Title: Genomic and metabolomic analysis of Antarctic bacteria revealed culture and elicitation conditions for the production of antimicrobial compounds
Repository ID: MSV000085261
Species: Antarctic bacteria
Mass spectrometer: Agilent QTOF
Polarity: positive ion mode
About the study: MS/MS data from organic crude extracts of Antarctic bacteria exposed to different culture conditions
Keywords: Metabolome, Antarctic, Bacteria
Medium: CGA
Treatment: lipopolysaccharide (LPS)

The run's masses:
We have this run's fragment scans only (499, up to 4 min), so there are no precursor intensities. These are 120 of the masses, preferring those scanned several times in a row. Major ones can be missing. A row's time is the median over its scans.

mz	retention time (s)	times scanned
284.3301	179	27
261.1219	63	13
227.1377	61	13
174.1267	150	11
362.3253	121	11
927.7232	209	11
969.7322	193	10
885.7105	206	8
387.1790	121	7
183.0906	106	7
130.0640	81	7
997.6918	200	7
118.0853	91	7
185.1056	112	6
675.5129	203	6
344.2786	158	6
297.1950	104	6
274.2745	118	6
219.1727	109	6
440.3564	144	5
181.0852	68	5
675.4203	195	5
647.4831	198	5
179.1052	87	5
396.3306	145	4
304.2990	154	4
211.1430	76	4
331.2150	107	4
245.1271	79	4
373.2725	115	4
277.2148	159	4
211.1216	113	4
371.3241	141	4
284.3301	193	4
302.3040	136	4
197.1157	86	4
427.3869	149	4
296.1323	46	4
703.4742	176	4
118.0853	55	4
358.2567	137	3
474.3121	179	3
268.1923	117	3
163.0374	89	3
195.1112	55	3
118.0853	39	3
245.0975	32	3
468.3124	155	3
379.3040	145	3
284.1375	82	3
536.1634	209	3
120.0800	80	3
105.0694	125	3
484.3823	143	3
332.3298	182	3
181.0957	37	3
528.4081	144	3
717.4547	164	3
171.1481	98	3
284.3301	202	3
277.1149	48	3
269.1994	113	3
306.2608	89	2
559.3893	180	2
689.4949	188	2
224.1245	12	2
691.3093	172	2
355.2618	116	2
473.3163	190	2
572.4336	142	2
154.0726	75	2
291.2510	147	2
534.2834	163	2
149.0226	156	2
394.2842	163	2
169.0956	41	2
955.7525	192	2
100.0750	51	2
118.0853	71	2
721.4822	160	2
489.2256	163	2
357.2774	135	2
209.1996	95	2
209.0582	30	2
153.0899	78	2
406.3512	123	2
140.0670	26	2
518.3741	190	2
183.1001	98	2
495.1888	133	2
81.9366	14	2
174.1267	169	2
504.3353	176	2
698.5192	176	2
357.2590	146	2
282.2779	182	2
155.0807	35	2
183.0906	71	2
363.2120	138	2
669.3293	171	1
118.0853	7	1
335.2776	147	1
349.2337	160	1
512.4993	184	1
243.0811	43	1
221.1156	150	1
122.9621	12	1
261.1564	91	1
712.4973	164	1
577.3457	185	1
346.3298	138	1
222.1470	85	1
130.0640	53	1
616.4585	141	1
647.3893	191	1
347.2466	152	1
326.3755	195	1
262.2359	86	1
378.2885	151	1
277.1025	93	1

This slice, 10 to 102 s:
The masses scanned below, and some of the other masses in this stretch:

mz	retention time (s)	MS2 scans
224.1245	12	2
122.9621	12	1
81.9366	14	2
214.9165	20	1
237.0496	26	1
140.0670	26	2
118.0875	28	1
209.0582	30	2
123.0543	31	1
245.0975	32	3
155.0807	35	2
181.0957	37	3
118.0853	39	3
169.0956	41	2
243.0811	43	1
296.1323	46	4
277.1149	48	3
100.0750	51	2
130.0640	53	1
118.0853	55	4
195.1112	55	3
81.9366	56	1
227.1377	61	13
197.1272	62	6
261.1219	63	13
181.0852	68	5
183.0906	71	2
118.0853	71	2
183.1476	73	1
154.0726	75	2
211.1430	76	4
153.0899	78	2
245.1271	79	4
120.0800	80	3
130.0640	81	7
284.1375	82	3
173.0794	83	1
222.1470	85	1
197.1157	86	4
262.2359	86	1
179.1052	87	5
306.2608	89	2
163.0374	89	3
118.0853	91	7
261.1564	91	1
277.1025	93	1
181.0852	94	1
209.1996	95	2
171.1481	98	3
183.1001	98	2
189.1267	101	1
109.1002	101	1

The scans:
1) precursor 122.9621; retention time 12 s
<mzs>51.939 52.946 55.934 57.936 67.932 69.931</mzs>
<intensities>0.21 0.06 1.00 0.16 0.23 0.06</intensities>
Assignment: Reads as inorganic or metal-containing ion. Confidence 0.80.

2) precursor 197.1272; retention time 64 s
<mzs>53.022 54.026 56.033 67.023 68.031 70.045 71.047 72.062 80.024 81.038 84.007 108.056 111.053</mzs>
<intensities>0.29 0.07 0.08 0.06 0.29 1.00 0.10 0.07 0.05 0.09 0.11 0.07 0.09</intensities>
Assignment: Ion formula probably C10H17N2O2+. A better scan would help confirm this. Some main peaks are unassigned, so the spectrum may be mixed.

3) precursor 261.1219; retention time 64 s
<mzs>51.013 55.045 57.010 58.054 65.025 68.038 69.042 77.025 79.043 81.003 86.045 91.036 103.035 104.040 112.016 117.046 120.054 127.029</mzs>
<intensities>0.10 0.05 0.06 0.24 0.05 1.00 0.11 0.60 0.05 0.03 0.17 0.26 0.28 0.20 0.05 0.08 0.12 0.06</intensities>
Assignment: The ion is C14H17N2O3+. A better scan would help confirm this. Confidence 0.98.

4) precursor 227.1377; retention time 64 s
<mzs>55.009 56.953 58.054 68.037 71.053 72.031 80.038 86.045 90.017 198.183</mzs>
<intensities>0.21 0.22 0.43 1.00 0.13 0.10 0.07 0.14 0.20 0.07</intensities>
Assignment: C11H19N2O3+; most likely C11H18N2O3 as [M+H]+. No structure assigned. A better scan would help confirm this. Confidence 0.91.
Peaks: 90.017 C2H4NO3+
Chance of each structure for C11H18N2O3 [M+H]+: CC(C)CC1NC(=O)C2C(O)CCN2C1=O 9% | cyclo(L-Leu-L-4-Hyp), CC(C)CC1NC(=O)C2CC(O)CN2C1=O 8% | CCC(C)C1NC(=O)C2C(O)CCN2C1=O 6% | CCC(C)C1NC(=O)C2CC(O)CN2C1=O 3% | other 74%

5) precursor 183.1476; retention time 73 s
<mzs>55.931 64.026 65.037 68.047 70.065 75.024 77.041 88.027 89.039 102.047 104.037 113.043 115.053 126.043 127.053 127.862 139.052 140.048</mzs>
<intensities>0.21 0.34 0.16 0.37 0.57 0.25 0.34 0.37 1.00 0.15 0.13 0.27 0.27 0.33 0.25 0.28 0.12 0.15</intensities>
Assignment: Ion formula probably C10H19N2O+. A better scan would help confirm this. Some main peaks are unassigned, so the spectrum may be mixed.

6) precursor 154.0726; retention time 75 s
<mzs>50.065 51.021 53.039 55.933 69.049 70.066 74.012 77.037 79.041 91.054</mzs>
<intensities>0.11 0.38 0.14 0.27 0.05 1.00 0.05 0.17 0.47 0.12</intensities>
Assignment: Mass differences fit C2H5NO2 to 79.041.

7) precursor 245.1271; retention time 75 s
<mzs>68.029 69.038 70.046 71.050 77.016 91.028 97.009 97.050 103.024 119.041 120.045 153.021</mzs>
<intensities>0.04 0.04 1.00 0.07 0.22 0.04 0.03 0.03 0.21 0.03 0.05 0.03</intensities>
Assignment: Ion formula probably C14H17N2O2+. A better scan would help confirm this. Some main peaks are unassigned, so the spectrum may be mixed.

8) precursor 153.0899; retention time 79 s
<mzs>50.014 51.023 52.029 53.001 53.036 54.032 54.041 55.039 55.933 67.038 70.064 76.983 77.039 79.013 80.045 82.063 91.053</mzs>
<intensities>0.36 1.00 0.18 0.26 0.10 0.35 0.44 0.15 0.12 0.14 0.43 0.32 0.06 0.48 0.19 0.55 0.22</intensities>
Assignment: By mass alone: 51.023 C4H3+.

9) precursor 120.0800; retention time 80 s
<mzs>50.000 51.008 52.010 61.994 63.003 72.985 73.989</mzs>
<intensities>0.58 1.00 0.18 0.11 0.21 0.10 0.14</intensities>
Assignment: Ion formula probably C8H10N+. A better scan would help confirm this. Some main peaks are unassigned, so the spectrum may be mixed.

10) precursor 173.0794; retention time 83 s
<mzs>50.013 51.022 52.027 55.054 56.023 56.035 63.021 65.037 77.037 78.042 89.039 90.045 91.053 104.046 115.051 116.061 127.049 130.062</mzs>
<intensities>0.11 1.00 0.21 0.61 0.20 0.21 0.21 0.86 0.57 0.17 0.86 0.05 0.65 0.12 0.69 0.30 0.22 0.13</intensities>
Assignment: C8H13O4+; most likely C8H12O4 as [M+H]+. No structure assigned. A better scan would help confirm this. Confidence 0.79.
Peaks: 91.053 C7H7+ | 89.039 C7H5+ | 77.037 C6H5+ | 65.037 C5H5+ | 55.054 C4H7+ | 51.022 C4H3+
Chance of each structure for C8H12O4 [M+H]+: 1,4-Cyclohexanedicarboxylic acid, O=C(O)C1CCC(C(=O)O)CC1 19% | O=C1CC2C(CC(O)C2CO)O1 4% | other 77%

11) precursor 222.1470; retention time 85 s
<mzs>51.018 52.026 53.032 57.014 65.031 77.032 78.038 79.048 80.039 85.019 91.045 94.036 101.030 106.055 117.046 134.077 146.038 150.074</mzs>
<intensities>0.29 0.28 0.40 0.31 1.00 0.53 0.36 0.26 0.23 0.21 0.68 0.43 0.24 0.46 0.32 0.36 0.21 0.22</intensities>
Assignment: The ion is C13H20NO2+. A better scan would help confirm this. Some main peaks are unassigned, so the spectrum may be mixed.

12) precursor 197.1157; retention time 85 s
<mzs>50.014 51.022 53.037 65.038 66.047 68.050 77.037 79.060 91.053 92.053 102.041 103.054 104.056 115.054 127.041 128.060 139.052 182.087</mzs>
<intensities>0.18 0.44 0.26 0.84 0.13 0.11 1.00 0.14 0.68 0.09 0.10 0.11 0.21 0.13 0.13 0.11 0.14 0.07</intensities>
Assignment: C11H17O3+; most likely C11H16O3 as [M+H]+. No structure assigned. Confidence 0.81.
Peaks: 115.054 C9H7+ | 103.054 C8H7+ | 91.053 C7H7+ | 77.037 C6H5+ | 65.038 C5H5+ | 53.037 C4H5+ | 51.022 C4H3+

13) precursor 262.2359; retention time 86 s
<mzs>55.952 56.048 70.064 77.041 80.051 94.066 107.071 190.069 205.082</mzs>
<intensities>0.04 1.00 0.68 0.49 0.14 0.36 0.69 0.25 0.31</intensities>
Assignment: C14H32NO3+; most likely C14H31NO3 as [M+H]+. No structure assigned. A better scan would help confirm this. Confidence 0.83.
Peaks: 107.071 C4H11O3+ | 94.066 C6H8N+ | 70.064 C4H8N+ | 56.048 C3H6N+

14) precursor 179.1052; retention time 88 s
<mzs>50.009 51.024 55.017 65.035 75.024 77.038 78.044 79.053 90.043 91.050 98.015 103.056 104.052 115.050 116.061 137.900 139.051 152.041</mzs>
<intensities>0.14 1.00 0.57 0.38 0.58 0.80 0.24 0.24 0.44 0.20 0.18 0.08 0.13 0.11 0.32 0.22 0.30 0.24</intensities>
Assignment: C11H15O2+; most likely C11H14O2 as [M+H]+. No structure assigned. Confidence 0.86.
Peaks: 79.053 C6H7+ | 77.038 C6H5+ | 55.017 C3H3O+ | 51.024 C4H3+
Chance of each structure for C11H14O2 [M+H]+: Isopropyl phenylacetate, CC(C)OC(=O)Cc1ccccc1 13% | tert-Butyl benzoate, CC(C)(C)OC(=O)c1ccccc1 5% | Propyl phenylacetate, CCCOC(=O)Cc1ccccc1 4% | other 78%

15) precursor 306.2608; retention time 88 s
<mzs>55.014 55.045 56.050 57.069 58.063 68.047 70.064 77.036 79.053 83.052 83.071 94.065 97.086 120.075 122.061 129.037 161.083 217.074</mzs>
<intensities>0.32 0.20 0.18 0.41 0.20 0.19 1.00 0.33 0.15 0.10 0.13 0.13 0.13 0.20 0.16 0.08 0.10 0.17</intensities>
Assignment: The ion is C16H36NO4+. A better scan would help confirm this. Confidence 0.96.
Peaks: 94.065 C6H8N+ | 79.053 C6H7+ | 70.064 C4H8N+ | 57.069 C4H9+ | 56.050 C3H6N+

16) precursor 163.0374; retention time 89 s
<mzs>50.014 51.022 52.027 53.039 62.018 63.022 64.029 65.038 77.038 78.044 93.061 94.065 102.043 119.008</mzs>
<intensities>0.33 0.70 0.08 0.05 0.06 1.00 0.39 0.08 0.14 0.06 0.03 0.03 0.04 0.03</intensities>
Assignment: Ion formula probably C9H7O3+. Confidence 0.83.
Peaks: 77.038 C6H5+ (C3H2O3 lost) | 65.038 C5H5+ (C4H2O3 lost) | 63.022 C5H3+ | 51.022 C4H3+

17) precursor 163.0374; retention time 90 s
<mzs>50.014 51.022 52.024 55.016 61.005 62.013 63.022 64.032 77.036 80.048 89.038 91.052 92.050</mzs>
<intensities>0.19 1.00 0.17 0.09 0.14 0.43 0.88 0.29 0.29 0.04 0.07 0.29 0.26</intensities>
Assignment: Ion formula probably C9H7O3+. Confidence 0.83.
Peaks: 89.038 C7H5+ (C2H2O3 lost) | 63.022 C5H3+ | 55.016 C3H3O+ | 51.022 C4H3+

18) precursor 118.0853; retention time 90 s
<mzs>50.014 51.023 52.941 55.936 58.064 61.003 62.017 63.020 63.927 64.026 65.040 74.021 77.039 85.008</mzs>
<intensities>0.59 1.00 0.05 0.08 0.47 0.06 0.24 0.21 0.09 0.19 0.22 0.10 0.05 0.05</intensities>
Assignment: The ion is C5H12NO2+. A better scan would help confirm this. Confidence 0.96.
Peaks: 58.064 C3H8N+ (C2H4O2 lost) | 51.023 C4H3+

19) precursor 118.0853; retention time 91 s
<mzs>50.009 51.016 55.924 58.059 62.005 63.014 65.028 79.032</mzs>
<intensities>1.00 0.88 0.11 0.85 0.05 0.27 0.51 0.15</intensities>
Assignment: The ion is C5H12NO2+. A better scan would help confirm this. Some main peaks are unassigned, so the spectrum may be mixed.

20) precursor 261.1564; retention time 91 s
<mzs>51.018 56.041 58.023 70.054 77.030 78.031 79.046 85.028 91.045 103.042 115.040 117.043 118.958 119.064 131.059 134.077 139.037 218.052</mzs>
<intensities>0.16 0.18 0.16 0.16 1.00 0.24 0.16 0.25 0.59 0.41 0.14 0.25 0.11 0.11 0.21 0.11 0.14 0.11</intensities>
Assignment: Ion formula probably C15H21N2O2+. A better scan would help confirm this. Some main peaks are unassigned, so the spectrum may be mixed.

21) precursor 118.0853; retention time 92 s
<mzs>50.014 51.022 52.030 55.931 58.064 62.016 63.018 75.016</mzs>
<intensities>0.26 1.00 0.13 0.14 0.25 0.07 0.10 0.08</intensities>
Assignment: Ion formula probably C5H12NO2+. Confidence 0.67. Class: Carboxylic acids and derivatives.
Peaks: 58.064 C3H8N+ (C2H4O2 lost) | 51.022 C4H3+

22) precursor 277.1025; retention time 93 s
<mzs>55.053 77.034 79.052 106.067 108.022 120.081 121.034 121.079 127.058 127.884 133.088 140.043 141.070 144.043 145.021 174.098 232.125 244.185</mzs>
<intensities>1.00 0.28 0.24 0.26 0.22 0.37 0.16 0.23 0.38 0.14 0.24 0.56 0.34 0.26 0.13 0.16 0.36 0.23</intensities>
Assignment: By mass alone: 120.081 C8H10N+, 55.053 C4H7+.

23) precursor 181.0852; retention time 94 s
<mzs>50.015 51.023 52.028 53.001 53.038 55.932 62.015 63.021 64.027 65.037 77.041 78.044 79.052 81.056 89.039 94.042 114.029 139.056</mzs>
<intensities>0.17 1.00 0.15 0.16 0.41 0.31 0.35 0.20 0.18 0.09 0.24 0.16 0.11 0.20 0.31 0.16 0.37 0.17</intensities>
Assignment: C10H13O3+; most likely C10H12O3 as [M+H]+. No structure assigned. Confidence 0.89.
Peaks: 89.039 C7H5+ (C3H8O3 lost) | 53.038 C4H5+ | 53.001 C3HO+ | 51.023 C4H3+
Chance of each structure for C10H12O3 [M+H]+: Anisyl acetate, COc1ccc(COC(C)=O)cc1 36% | 4-Ethoxy-3-methoxybenzaldehyde, CCOc1ccc(C=O)cc1OC 5% | other 59%

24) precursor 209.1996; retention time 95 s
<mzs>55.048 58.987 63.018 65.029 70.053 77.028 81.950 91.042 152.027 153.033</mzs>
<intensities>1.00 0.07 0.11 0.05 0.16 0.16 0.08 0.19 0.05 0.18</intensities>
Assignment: Ion formula probably C13H25N2+. A better scan would help confirm this. Some main peaks are unassigned, so the spectrum may be mixed.

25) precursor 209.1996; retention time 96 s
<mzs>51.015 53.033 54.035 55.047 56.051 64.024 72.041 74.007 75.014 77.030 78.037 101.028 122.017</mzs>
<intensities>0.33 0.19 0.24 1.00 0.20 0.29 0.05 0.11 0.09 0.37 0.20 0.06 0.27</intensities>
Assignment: Ion formula probably C13H25N2+. A better scan would help confirm this. Some main peaks are unassigned, so the spectrum may be mixed.

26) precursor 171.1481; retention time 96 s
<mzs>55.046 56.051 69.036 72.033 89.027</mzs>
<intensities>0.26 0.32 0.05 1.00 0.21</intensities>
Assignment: Ion formula probably C9H19N2O+. A better scan would help confirm this. Confidence 0.71.
Peaks: 56.051 C3H6N+

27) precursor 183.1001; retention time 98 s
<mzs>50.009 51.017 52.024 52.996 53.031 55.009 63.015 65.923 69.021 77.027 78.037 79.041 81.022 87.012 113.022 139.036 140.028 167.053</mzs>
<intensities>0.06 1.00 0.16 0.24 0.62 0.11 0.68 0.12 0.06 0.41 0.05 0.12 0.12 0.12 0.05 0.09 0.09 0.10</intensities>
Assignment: Ion formula probably C10H15O3+. A better scan would help confirm this. Some main peaks are unassigned, so the spectrum may be mixed.

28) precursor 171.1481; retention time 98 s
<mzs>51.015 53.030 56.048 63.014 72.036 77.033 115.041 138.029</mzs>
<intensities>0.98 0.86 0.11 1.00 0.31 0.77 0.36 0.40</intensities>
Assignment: The ion is C9H19N2O+. A better scan would help confirm this. Some main peaks are unassigned, so the spectrum may be mixed.

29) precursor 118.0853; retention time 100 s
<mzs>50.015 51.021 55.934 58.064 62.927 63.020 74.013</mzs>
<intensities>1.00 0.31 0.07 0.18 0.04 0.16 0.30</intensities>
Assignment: Ion formula probably C5H12NO2+. Confidence 0.67. Class: Carboxylic acids and derivatives.
Peaks: 58.064 C3H8N+ (C2H4O2 lost) | 51.021 C4H3+

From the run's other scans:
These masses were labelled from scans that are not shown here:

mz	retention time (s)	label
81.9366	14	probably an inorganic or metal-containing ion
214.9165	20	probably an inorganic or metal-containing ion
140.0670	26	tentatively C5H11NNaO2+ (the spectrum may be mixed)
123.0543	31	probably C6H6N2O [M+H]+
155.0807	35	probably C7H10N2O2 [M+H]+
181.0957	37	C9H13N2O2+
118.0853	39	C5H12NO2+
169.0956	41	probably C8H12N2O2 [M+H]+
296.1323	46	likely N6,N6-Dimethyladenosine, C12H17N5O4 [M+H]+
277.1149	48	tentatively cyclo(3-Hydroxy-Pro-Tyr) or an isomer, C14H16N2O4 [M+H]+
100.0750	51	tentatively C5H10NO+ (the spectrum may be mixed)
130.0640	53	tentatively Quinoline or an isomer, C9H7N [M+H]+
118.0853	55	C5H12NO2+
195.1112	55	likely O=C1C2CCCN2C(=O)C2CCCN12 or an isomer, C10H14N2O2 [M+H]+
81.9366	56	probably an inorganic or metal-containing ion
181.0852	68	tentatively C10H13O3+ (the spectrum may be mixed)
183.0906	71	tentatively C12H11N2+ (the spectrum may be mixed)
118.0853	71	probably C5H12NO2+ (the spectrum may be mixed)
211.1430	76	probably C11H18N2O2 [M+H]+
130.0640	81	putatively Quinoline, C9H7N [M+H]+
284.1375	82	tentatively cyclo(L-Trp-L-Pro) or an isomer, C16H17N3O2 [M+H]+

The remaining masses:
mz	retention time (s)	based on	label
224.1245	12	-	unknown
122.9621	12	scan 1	probably an inorganic or metal-containing ion
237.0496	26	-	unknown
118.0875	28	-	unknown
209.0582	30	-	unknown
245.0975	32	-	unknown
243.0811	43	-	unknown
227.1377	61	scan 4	probably C11H18N2O3 [M+H]+
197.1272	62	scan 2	tentatively C10H17N2O2+ (the spectrum may be mixed)
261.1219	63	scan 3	probably C14H17N2O3+
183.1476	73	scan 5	tentatively C10H19N2O+ (the spectrum may be mixed)
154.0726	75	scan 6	unknown
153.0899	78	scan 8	unknown
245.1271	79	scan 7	tentatively C14H17N2O2+ (the spectrum may be mixed)
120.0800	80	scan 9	tentatively C8H10N+ (the spectrum may be mixed)
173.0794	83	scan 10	probably C8H12O4 [M+H]+
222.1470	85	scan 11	probably C13H20NO2+ (the spectrum may be mixed)
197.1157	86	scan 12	probably C11H16O3 [M+H]+
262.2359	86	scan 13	probably C14H31NO3 [M+H]+
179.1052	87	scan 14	probably C11H14O2 [M+H]+
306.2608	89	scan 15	probably C16H36NO4+
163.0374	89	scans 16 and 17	tentatively C9H7O3+
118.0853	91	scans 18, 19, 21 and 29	probably C5H12NO2+
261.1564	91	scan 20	tentatively C15H21N2O2+ (the spectrum may be mixed)
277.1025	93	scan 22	unknown
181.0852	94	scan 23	probably C10H12O3 [M+H]+
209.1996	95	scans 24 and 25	tentatively C13H25N2+ (the spectrum may be mixed)
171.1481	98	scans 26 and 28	tentatively C9H19N2O+
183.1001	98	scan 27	tentatively C10H15O3+ (the spectrum may be mixed)
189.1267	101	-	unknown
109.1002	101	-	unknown